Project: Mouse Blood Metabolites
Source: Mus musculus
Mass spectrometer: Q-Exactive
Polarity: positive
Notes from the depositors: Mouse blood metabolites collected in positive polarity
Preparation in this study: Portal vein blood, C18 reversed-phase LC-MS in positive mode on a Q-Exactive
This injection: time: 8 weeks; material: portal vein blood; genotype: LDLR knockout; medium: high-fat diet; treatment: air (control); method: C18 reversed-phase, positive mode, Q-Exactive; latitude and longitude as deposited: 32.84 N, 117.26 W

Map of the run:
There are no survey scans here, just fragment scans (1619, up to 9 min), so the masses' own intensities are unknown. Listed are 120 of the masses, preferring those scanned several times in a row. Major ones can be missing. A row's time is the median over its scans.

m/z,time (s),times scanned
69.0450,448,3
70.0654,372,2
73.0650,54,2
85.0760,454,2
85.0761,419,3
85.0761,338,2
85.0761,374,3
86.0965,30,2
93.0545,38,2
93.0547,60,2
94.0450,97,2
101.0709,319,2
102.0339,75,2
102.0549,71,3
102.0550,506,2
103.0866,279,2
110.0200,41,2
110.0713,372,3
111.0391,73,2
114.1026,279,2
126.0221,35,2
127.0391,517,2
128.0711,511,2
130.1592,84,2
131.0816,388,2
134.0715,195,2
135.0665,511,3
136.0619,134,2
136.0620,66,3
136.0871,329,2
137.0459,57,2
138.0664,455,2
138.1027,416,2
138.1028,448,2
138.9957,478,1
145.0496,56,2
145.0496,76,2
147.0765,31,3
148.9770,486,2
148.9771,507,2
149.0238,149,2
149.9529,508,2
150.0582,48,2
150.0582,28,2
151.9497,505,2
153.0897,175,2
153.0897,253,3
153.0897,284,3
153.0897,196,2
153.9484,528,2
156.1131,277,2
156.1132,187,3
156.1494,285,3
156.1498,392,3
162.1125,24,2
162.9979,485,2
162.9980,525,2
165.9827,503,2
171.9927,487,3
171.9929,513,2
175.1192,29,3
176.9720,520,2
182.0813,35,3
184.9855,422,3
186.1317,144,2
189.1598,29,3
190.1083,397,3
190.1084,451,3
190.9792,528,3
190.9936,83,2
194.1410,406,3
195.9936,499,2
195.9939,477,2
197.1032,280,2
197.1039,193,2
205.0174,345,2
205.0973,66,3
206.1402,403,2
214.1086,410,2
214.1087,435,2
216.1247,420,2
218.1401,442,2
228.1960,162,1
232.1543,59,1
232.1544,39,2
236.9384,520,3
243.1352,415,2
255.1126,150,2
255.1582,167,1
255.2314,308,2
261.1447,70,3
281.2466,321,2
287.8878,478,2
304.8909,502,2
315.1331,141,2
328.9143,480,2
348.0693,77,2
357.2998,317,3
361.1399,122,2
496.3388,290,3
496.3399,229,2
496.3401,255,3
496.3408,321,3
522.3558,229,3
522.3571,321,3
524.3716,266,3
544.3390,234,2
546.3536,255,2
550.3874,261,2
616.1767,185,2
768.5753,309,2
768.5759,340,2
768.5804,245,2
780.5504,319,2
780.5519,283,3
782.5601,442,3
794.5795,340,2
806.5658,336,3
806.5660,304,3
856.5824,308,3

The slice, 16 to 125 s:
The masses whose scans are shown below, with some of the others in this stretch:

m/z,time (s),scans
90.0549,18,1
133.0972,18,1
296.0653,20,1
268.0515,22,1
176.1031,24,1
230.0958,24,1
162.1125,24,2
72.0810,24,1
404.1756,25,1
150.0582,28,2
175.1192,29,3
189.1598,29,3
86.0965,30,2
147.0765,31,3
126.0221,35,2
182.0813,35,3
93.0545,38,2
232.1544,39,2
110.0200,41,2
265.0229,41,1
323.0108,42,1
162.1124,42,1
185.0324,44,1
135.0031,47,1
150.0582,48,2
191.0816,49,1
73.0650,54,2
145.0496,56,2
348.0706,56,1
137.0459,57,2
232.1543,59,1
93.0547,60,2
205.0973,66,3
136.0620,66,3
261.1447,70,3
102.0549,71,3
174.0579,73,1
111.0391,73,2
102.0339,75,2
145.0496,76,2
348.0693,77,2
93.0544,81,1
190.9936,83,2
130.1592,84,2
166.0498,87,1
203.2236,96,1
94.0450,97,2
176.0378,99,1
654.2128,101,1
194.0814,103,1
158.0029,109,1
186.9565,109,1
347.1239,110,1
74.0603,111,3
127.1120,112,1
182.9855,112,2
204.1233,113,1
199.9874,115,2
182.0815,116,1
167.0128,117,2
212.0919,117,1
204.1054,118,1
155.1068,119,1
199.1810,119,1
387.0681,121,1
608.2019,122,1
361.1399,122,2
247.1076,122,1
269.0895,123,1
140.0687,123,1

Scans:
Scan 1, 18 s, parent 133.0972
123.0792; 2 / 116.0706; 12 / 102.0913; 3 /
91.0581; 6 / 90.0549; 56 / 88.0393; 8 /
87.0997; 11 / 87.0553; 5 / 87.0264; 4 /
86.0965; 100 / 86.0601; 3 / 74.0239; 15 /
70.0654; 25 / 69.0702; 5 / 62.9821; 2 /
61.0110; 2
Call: Neutral losses: NH3 to 116.0706, C3H9N to 74.0239. Composition C5H13N2O2+; not identified further.

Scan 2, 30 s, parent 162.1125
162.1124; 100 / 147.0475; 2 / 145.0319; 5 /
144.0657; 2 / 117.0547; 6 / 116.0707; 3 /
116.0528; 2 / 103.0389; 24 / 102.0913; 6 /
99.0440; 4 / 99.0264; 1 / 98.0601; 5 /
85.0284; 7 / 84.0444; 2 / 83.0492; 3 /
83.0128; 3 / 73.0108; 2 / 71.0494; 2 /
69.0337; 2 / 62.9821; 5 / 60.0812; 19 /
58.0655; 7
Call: Neutral losses: C2H7N to 117.0547, C2H6O to 116.0707, C3H9N to 103.0389, C2H4O2 to 102.0913. Composition C7H16NO3+; not identified further. A better scan would help confirm this. Confidence 0.98.

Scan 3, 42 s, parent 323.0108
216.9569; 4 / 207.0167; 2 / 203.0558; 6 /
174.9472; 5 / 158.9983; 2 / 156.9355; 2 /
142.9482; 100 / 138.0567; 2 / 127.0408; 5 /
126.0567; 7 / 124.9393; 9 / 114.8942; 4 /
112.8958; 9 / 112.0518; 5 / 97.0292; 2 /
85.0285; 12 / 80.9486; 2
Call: Neutral losses: C6H12O6 to 142.9482. Fragments with one fitting formula: 85.0285 C4H5O2+. No confident formula. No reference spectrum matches.

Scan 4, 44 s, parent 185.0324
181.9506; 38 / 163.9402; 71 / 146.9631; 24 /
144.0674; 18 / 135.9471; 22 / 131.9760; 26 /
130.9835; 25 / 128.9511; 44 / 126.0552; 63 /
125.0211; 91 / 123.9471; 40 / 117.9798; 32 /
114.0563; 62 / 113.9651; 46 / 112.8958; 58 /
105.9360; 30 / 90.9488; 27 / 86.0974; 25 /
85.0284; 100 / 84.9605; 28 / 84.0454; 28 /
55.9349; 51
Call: Ion formula probably C5H10KN2O3+. Another ion of the same compound would help confirm this. Some main peaks are unassigned, so the spectrum may be mixed.

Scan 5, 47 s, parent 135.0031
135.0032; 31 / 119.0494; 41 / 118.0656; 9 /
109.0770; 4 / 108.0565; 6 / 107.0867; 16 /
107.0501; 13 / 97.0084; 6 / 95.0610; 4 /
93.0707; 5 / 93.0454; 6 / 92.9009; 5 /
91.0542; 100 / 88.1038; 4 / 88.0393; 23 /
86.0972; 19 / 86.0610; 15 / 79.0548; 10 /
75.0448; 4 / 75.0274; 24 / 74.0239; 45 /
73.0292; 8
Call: No confident formula. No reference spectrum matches.

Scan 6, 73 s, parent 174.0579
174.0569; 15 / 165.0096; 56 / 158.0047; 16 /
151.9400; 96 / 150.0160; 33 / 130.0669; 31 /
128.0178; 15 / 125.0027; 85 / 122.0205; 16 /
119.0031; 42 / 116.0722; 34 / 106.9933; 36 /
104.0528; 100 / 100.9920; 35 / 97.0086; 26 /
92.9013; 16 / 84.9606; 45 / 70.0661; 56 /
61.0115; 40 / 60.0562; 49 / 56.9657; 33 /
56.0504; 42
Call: Ion formula probably C7H12NO2S+. A better scan would help confirm this. Some main peaks are unassigned, so the spectrum may be mixed.

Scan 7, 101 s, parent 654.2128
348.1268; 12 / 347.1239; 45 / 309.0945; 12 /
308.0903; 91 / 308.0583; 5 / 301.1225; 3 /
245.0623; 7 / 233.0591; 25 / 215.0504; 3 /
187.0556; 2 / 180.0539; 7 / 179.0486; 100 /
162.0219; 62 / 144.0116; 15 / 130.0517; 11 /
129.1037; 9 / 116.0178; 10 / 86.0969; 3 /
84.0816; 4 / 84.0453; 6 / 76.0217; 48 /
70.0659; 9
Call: Fragments with one fitting formula: 84.0453 C4H6NO+, 70.0659 C4H8N+. No confident formula. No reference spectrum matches.

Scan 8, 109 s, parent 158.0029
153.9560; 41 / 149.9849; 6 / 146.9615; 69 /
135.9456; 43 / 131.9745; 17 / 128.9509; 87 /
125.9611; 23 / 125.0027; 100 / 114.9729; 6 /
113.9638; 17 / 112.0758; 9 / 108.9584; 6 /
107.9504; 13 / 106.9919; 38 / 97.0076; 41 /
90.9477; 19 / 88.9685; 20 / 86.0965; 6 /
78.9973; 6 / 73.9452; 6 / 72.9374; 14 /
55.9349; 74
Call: Likely inorganic or metal-containing ion. Confidence 0.80.

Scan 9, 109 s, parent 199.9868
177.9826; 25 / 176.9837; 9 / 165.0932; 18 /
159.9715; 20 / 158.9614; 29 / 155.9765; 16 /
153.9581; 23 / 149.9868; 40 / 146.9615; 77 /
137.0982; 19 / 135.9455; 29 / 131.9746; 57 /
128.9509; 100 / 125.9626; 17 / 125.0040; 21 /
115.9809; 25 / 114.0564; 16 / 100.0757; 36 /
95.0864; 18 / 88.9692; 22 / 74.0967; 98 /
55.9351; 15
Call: Likely inorganic or metal-containing ion. Confidence 0.80.

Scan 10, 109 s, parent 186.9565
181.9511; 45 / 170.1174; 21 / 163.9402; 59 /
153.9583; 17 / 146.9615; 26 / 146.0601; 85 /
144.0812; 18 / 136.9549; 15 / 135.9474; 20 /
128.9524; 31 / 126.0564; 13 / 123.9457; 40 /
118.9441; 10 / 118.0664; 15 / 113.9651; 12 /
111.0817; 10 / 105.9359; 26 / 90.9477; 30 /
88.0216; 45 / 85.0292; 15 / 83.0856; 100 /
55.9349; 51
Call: Probably not a sample metabolite as such: iron adduct ion, FeC4H5NO4+. Confidence 0.97.

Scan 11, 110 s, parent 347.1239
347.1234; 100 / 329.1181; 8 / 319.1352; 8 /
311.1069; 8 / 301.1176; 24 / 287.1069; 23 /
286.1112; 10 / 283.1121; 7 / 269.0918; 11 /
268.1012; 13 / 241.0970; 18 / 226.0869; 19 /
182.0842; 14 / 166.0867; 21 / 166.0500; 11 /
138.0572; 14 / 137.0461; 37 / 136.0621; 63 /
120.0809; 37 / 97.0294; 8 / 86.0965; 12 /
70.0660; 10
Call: Neutral losses: CH2O2 to 301.1176. Fragments: 301.1176 C16H17N2O4+, 166.0867 C9H12NO2+, 120.0809 C8H10N+. Ion formula probably C17H19N2O6+. Confidence 0.63.
Candidates for C17H18N2O6 [M+H]+, with the chance of each: Miraxanthin V, O=C(O)C1=CC(=CC=NCCc2ccc(O)c(O)c2)CC(C(=O)O)N1, p=0.18 | O=Cc1cc(CCC(=O)O)c(Cc2[nH]c(C=O)cc2CCC(=O)O)[nH]1, p=0.05 | O=C(O)C(Cc1ccccc1)NC(=O)C1C(=CCO)OC2CC(=O)N21 (in silico), p=0.04 | none of these, p=0.73

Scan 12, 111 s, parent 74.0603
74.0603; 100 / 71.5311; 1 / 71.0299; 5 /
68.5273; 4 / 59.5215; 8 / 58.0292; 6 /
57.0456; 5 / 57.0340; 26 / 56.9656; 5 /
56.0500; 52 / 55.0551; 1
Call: Neutral losses: NH3 to 57.0340, H2O to 56.0500. C3H8NO+; most likely C3H7NO as [M+H]+. No structure assigned. Confidence 0.97.
Candidates for C3H7NO [M+H]+, with the chance of each: Aminoacetone, CC(=O)CN, p=0.38 | Propanamide, CCC(N)=O, p=0.04 | 3-Aminopropanal, NCCC=O, p=0.03 | none of these, p=0.55

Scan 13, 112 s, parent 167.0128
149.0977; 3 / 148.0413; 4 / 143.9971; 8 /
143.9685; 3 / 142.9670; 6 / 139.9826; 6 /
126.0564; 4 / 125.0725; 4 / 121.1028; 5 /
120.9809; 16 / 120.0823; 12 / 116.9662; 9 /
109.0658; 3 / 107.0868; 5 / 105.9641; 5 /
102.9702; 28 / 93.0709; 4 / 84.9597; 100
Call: Probably not a sample metabolite as such: calcium adduct ion, CaC5H7N2O2+. Confidence 0.86.

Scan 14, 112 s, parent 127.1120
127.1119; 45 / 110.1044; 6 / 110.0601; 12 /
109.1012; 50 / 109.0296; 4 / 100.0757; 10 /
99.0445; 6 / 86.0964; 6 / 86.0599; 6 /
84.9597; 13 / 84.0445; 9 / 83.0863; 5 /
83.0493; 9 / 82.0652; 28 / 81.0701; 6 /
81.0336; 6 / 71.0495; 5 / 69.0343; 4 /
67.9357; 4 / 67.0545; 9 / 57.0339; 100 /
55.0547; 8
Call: Neutral losses: H2O to 109.1012. C8H15O+; most likely C8H14O as [M+H]+. No structure assigned. Confidence 0.73.
Candidates for C8H14O [M+H]+, with the chance of each: octenal, CCCCCC=CC=O, p=0.47 | Oct-1-en-3-one, C=CC(=O)CCCCC, p=0.05 | 5-methylhept-2-enal, CCC(C)CC=CC=O, p=0.04 | 4-ethylhex-2-enal, CCC(C=CC=O)CC, p=0.03 | none of these, p=0.41

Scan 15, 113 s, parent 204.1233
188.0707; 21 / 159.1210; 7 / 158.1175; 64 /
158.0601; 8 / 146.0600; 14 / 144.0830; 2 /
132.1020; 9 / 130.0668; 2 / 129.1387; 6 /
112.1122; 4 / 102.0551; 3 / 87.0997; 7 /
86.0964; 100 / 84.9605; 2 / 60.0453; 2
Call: Neutral losses: CH2O2 to 158.1175. Composition C9H18NO4+; not identified further. Confidence 0.98. Likely class: Carboxylic acids and derivatives. A better scan would help confirm this.

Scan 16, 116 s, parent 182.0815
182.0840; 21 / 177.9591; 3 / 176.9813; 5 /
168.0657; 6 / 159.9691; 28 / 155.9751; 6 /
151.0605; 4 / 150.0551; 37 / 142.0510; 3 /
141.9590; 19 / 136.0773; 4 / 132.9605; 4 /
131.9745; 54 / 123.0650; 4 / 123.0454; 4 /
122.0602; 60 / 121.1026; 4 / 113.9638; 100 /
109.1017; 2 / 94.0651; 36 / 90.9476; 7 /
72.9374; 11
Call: Neutral losses: CH4O to 150.0551, C2H4O2 to 122.0602. C9H12NO3+; most likely C9H11NO3 as [M+H]+. No structure assigned. Some main peaks are unassigned, so the spectrum may be mixed.

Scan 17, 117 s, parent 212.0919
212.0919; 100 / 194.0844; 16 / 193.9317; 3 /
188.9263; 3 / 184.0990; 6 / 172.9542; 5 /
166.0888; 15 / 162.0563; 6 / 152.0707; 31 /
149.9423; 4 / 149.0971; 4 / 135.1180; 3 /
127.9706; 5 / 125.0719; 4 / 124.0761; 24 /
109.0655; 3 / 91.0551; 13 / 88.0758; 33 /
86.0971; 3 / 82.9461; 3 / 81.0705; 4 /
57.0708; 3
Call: Neutral losses: C2H4O2 to 152.0707. C10H14NO4+; most likely C10H13NO4 as [M+H]+. No structure assigned. Confidence 0.77.

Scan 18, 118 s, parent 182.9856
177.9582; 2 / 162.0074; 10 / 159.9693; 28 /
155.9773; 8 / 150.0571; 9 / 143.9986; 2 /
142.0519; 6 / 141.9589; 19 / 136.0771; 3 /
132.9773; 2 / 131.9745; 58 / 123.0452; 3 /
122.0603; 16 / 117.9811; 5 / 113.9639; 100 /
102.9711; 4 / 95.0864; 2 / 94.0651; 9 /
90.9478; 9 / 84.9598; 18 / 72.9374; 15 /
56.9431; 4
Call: Likely inorganic or metal-containing ion. Confidence 0.80.

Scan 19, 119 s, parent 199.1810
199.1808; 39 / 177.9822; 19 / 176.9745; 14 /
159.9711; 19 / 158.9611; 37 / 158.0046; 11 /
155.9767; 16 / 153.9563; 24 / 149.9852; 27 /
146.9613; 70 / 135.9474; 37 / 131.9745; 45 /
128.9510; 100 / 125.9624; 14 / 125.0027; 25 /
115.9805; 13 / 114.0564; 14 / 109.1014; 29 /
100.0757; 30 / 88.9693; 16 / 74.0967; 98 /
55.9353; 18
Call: C11H23N2O+; most likely C11H22N2O as [M+H]+. No structure assigned. Some main peaks are unassigned, so the spectrum may be mixed.

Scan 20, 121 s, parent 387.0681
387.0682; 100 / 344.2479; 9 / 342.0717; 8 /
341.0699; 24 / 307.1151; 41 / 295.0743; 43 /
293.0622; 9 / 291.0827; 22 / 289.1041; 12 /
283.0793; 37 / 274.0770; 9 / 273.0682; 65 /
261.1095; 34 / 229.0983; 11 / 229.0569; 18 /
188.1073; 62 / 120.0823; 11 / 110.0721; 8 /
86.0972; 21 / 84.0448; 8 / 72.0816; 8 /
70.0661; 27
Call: Fragments with one fitting formula: 86.0972 C5H12N+, 84.0448 C4H6NO+, 72.0816 C4H10N+, 70.0661 C4H8N+. No confident formula. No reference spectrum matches.

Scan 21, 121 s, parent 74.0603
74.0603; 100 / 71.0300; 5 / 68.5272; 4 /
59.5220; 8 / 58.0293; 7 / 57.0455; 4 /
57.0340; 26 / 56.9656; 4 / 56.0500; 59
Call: Neutral losses: NH3 to 57.0340, H2O to 56.0500. Fragments: 58.0293 C2H4NO+, 57.0340 C3H5O+, 56.0500 C3H6N+. C3H8NO+; most likely C3H7NO as [M+H]+. No structure assigned. Confidence 0.94.
Candidates for C3H7NO [M+H]+, with the chance of each: Aminoacetone, CC(=O)CN, p=0.42 | Acetone oxime, CC(C)=NO, p=0.06 | N-Methylacetamide, CNC(C)=O, p=0.03 | 3-Aminopropanal, NCCC=O, p=0.03 | none of these, p=0.46

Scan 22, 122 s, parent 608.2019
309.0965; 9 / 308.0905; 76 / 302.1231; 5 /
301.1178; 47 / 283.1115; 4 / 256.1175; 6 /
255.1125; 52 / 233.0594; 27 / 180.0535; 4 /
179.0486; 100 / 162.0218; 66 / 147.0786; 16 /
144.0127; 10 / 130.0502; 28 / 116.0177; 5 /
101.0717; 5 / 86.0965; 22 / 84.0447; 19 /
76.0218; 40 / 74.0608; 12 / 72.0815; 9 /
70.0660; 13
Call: Fragments with one fitting formula: 130.0502 C5H8NO3+, 86.0965 C5H12N+, 84.0447 C4H6NO+, 74.0608 C3H8NO+, 70.0660 C4H8N+. No confident formula. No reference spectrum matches.

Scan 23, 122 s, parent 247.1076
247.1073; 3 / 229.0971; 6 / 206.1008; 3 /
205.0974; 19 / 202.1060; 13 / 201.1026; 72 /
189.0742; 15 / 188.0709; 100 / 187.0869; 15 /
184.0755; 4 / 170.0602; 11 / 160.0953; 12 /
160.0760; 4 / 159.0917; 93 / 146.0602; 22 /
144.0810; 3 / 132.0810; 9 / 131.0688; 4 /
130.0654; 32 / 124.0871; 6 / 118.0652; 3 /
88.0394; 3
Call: Diagnostic: 159.0917 tryptophan immonium. [M+H]+ of N-Acetyltryptophan (C13H14N2O3); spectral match. C(C)(=O)NC(Cc1c[nH]c2ccccc12)C(=O)O

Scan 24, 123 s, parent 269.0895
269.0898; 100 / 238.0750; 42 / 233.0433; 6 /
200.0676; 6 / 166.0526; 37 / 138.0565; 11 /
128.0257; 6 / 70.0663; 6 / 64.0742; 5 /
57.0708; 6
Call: Elutes with scan 23, and together they fit one molecule, C13H14N2O3, as [M+H]+ there and [M+Na]+ here. The ion is then C13H14N2NaO3+.

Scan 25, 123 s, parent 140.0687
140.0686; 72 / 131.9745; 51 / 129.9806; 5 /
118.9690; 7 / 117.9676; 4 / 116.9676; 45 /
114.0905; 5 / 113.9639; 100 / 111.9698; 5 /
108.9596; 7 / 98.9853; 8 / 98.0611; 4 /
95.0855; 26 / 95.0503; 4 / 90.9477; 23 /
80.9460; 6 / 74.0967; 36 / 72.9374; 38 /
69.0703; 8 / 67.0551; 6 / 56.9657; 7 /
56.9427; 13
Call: Ion formula probably C5H11NNaO2+. The call may need more than this one scan. Some main peaks are unassigned, so the spectrum may be mixed.

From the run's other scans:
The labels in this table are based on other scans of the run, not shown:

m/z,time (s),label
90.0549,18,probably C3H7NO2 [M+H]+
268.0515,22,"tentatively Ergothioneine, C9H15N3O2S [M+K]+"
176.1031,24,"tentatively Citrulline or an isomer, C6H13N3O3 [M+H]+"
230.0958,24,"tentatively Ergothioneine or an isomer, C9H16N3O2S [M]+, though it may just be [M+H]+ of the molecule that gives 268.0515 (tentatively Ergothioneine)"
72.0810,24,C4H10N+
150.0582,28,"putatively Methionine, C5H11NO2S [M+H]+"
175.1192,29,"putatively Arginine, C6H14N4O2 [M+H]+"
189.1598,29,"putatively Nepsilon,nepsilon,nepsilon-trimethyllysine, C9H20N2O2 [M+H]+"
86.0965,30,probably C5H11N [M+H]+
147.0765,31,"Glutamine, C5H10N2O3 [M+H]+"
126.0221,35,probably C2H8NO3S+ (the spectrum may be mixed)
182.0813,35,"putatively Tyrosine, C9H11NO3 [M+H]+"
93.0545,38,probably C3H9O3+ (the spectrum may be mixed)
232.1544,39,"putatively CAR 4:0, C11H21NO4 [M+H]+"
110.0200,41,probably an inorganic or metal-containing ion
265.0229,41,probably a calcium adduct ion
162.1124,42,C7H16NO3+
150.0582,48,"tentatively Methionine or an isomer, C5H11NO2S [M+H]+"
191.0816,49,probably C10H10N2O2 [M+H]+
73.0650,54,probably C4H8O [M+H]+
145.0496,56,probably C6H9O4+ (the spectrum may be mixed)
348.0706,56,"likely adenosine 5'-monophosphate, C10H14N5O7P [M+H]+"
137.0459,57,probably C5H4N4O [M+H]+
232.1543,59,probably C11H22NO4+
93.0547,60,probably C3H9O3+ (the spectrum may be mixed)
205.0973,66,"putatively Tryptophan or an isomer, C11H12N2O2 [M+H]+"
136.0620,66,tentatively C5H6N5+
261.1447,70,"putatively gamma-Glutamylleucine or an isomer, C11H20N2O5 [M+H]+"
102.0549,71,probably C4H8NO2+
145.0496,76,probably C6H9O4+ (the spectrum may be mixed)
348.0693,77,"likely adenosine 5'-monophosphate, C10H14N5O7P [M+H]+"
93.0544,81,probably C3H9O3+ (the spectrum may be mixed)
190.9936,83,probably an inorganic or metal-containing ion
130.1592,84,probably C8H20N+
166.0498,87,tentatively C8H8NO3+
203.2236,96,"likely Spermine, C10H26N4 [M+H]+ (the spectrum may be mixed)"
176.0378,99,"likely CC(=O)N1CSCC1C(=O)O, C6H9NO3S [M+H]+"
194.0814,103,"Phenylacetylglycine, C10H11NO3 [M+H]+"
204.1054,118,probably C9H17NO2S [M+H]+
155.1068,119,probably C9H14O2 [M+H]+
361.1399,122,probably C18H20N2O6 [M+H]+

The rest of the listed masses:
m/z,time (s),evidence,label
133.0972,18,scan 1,probably C5H13N2O2+
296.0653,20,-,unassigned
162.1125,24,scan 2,probably C7H16NO3+
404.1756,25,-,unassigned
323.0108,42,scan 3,unassigned
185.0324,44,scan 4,tentatively C5H10KN2O3+ (the spectrum may be mixed)
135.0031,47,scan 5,unassigned
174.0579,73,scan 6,tentatively C7H12NO2S+ (the spectrum may be mixed)
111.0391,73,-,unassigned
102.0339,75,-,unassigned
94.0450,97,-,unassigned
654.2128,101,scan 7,unassigned
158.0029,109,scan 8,probably an inorganic or metal-containing ion
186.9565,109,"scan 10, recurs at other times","probably an iron adduct ion (perhaps background, or a peak's tail)"
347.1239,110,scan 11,tentatively C17H19N2O6+
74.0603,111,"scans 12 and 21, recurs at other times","probably C3H7NO [M+H]+ (perhaps background, or a peak's tail)"
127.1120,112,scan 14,probably C8H14O [M+H]+
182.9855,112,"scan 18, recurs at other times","probably an inorganic or metal-containing ion (perhaps background, or a peak's tail)"
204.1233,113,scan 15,probably C9H18NO4+
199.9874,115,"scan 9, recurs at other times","probably an inorganic or metal-containing ion (perhaps background, or a peak's tail)"
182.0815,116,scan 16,probably C9H11NO3 [M+H]+ (the spectrum may be mixed)
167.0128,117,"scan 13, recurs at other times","probably a calcium adduct ion (perhaps background, or a peak's tail)"
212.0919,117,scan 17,probably C10H13NO4 [M+H]+
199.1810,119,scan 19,probably C11H22N2O [M+H]+ (the spectrum may be mixed)
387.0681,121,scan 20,unassigned
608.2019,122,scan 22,unassigned
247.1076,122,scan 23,"putatively N-Acetyltryptophan, C13H14N2O3 [M+H]+"
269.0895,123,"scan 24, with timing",probably [M+Na]+ of the molecule that gives 247.1076 (putatively N-Acetyltryptophan)
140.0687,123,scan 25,tentatively C5H11NNaO2+ (the spectrum may be mixed)

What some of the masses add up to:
- At 122 s, 2 masses probably come from one molecule, putatively N-Acetyltryptophan (C13H14N2O3): 247.1076 [M+H]+ and 269.0895 [M+Na]+.